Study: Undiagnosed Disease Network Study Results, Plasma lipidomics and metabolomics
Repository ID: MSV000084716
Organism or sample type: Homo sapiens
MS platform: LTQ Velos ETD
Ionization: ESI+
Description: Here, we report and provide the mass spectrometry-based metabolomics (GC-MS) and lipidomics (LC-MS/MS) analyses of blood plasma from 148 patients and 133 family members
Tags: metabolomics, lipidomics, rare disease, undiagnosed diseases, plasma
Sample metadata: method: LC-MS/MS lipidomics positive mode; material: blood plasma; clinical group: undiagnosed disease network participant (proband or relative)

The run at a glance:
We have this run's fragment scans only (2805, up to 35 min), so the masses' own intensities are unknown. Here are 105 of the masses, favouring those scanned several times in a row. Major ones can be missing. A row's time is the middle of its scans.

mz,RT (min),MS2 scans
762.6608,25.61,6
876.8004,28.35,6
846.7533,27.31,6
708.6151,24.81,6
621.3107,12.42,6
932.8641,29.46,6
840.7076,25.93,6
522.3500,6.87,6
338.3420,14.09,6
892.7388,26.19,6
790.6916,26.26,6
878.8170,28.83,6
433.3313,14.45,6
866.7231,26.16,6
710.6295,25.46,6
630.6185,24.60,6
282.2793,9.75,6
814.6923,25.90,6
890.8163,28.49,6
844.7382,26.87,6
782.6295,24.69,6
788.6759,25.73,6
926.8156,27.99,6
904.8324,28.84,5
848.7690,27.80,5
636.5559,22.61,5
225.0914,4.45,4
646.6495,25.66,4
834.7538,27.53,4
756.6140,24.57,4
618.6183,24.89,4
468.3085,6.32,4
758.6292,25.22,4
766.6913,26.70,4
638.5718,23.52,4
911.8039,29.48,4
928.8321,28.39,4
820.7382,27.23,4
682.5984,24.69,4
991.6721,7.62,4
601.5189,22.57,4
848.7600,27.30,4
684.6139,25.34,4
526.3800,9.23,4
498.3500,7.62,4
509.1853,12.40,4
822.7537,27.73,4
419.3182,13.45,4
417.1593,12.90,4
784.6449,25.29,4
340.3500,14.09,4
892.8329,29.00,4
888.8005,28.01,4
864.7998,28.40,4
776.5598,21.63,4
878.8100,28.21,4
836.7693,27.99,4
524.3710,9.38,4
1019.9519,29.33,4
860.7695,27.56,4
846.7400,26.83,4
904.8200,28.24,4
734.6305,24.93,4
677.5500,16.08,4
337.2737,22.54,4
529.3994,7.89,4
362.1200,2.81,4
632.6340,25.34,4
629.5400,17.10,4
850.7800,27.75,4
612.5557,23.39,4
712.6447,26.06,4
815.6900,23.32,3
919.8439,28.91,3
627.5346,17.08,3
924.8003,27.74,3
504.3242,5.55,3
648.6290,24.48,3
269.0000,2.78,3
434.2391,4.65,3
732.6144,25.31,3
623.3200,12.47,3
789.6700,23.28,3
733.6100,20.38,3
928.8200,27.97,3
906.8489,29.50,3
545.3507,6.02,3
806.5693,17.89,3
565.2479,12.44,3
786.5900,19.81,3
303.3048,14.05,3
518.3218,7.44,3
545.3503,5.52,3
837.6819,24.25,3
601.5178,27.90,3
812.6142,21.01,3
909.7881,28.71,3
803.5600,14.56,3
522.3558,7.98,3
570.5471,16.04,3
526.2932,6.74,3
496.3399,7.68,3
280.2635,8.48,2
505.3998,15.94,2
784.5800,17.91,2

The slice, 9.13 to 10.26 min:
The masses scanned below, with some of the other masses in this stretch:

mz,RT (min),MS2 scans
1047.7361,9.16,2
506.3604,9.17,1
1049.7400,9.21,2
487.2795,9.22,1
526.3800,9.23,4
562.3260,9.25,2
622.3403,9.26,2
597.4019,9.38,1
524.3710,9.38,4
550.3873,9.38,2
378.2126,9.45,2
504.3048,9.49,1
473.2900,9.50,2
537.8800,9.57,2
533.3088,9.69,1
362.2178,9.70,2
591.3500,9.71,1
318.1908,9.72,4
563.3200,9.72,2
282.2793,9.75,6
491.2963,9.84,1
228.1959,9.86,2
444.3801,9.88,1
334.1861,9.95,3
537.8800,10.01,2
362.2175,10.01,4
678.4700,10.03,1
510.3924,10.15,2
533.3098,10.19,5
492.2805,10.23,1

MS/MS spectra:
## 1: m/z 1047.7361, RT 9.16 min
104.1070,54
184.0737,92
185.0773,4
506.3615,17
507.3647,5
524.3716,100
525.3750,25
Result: Composition C52H109N2O14P2+; not identified further. Class: Glycerophospholipids.
Peaks: 104.1070 C5H14NO+; 184.0737 C5H15NO4P+

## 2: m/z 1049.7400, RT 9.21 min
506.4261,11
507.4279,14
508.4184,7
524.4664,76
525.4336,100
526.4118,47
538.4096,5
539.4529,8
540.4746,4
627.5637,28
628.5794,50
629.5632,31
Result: Composition C52H109N2O14P2+; not identified further. What was isolated is the M+2 isotope of that ion.

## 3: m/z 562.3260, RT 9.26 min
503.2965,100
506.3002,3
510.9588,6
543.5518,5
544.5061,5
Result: Composition C26H54KNO7P+; not identified further. This scan alone may not settle the call. Much of the strong signal is not assigned to this ion.

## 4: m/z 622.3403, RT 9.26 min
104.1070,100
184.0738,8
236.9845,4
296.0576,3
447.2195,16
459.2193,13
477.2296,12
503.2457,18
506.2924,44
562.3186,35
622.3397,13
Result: Precursor loses C2H4O2 to 562.3186. Low-mass fragments fit 104.1070 C5H14NO+. Possible markers: 104.1070 (choline). Formula: undetermined. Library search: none.

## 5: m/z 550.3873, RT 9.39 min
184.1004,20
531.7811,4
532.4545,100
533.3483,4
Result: Composition C28H57NO7P+; not identified further. This scan alone may not settle the call. Much of the strong signal is not assigned to this ion.

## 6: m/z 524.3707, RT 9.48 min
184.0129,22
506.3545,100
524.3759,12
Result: Composition C26H55NO7P+; not identified further.

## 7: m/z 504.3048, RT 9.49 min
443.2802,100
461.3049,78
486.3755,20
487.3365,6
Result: Tentative composition C23H48NNaO7P+. This scan alone may not settle the call.

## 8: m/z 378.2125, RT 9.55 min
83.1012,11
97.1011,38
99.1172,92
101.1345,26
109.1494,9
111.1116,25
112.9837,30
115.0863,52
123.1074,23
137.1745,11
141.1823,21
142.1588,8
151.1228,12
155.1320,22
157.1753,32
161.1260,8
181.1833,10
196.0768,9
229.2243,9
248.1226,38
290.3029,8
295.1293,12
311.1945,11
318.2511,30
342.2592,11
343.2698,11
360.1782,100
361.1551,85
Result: Low-mass fragments fit 151.1228 C9H15N2+, 142.1588 C9H20N+, 115.0863 C5H11N2O+, 99.1172 C7H15+, 97.1011 C7H13+. Formula: undetermined. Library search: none.

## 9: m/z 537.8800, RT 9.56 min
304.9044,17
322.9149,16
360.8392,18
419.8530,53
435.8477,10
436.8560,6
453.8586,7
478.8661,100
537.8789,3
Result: Likely inorganic or metal-containing ion.

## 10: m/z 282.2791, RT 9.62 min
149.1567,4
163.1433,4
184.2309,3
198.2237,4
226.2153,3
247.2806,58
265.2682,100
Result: Composition C18H36NO+; not identified further. This scan alone may not settle the call. Much of the strong signal is not assigned to this ion.

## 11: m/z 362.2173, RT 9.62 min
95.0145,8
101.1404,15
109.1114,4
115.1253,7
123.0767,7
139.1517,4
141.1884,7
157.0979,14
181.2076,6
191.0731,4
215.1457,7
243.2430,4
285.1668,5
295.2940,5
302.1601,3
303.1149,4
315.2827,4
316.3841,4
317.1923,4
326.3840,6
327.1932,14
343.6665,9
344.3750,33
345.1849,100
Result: Composition C17H32NO7+; not identified further. This scan alone may not settle the call.

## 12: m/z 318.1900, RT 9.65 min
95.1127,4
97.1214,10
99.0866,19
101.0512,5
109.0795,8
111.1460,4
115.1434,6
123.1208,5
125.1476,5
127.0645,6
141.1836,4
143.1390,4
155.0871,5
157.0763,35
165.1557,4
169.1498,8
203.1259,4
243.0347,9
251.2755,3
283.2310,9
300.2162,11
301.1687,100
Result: Tentative composition C15H28NO6+. This scan alone may not settle the call. Much of the strong signal is not assigned to this ion.

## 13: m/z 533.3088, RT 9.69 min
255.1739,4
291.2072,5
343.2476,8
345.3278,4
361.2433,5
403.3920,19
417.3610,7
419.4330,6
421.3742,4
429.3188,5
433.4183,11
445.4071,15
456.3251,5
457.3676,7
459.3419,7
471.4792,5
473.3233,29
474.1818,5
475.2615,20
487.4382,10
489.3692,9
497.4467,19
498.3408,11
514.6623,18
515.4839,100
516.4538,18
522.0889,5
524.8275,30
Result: Tentative composition C30H45O8+. This scan alone may not settle the call.

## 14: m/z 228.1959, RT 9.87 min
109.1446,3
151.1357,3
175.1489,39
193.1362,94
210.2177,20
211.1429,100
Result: Tentative composition C13H26NO2+. Much of the strong signal is not assigned to this ion.

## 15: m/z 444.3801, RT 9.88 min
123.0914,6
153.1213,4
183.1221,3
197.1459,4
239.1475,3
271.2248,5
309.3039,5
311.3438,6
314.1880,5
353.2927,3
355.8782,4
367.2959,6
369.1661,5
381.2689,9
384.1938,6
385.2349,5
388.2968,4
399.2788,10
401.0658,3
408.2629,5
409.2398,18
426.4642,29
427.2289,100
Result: Likely siloxane background ion. This scan alone may not settle the call.

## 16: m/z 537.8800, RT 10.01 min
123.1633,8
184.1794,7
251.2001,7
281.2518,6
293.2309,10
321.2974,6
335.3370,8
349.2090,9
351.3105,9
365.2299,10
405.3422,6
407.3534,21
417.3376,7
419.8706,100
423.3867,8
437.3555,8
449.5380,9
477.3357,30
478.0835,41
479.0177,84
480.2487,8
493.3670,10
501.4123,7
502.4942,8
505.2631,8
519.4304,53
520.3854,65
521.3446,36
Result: Likely inorganic or metal-containing ion. This scan alone may not settle the call.

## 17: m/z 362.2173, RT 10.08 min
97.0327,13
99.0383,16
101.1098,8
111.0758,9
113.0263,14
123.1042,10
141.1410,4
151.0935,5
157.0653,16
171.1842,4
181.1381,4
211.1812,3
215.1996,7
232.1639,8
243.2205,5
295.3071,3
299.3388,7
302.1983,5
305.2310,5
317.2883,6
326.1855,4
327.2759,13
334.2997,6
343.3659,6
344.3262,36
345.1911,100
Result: C17H32NO7+; most likely C17H28O7 as [M+NH4]+. No structure assigned. This scan alone may not settle the call.
Peaks: 157.0653 C11H9O+; 345.1911 C17H29O7+ (loss of NH3)

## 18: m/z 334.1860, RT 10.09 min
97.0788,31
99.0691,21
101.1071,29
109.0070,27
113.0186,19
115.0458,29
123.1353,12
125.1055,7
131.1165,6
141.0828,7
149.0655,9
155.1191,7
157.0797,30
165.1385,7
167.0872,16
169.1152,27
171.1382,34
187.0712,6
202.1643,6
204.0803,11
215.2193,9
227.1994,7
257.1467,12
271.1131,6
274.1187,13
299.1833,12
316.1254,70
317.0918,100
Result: Low-mass fragments fit 171.1382 C10H19O2+, 165.1385 C10H17N2+, 101.1071 C5H13N2+. Formula: undetermined. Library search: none.

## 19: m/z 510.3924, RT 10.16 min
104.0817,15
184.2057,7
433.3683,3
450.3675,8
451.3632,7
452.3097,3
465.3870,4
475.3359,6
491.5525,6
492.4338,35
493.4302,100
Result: Tentative composition C26H57NO6P+. This scan alone may not settle the call.

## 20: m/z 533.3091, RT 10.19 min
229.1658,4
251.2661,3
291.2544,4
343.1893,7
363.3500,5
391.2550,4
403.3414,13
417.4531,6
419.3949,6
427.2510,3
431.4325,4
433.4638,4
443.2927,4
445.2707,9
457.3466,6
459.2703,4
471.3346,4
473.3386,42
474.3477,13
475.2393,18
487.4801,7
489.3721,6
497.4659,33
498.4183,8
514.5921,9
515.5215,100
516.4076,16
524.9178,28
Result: Tentative composition C28H46NaO8+. This scan alone may not settle the call.

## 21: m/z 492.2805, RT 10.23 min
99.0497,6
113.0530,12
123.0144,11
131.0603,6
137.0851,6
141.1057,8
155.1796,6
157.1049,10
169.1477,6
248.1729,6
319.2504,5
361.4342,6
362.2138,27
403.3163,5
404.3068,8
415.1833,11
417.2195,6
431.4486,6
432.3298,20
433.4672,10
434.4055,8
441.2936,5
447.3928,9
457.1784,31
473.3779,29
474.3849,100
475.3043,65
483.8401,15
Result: Low-mass fragments fit 155.1796 C11H23+, 131.0603 C8H7N2+. Formula: undetermined. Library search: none.

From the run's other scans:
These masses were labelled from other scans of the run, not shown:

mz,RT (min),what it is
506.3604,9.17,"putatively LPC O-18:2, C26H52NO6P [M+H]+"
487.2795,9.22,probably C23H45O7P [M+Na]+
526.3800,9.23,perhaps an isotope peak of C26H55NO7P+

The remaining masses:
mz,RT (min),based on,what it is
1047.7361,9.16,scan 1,C52H109N2O14P2+
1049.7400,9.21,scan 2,perhaps an isotope peak of C52H109N2O14P2+
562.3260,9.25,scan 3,probably C26H54KNO7P+ (the spectrum may be mixed)
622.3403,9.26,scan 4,unlabelled
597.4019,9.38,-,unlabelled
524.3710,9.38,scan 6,probably C26H55NO7P+
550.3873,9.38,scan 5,probably C28H57NO7P+ (the spectrum may be mixed)
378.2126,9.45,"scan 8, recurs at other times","unlabelled (perhaps background, or a peak's tail)"
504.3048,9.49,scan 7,tentatively C23H48NNaO7P+
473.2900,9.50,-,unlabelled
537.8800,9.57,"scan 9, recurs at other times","probably an inorganic or metal-containing ion (perhaps background, or a peak's tail)"
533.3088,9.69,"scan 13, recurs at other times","tentatively C30H45O8+ (perhaps background, or a peak's tail)"
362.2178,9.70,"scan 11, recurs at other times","probably C17H32NO7+ (perhaps background, or a peak's tail)"
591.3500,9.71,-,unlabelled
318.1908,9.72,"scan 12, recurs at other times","tentatively C15H28NO6+ (the spectrum may be mixed) (perhaps background, or a peak's tail)"
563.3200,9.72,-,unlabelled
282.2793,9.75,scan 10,probably C18H36NO+ (the spectrum may be mixed)
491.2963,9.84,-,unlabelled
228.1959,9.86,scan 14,tentatively C13H26NO2+ (the spectrum may be mixed)
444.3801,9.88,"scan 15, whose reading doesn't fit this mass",unlabelled
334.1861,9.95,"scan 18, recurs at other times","unlabelled (perhaps background, or a peak's tail)"
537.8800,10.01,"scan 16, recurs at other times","probably an inorganic or metal-containing ion (perhaps background, or a peak's tail)"
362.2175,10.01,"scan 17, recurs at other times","probably C17H28O7 [M+NH4]+ (perhaps background, or a peak's tail)"
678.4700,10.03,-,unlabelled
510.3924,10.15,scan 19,tentatively C26H57NO6P+
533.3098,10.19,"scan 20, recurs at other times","tentatively C28H46NaO8+ (perhaps background, or a peak's tail)"
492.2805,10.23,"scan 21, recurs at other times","unlabelled (perhaps background, or a peak's tail)"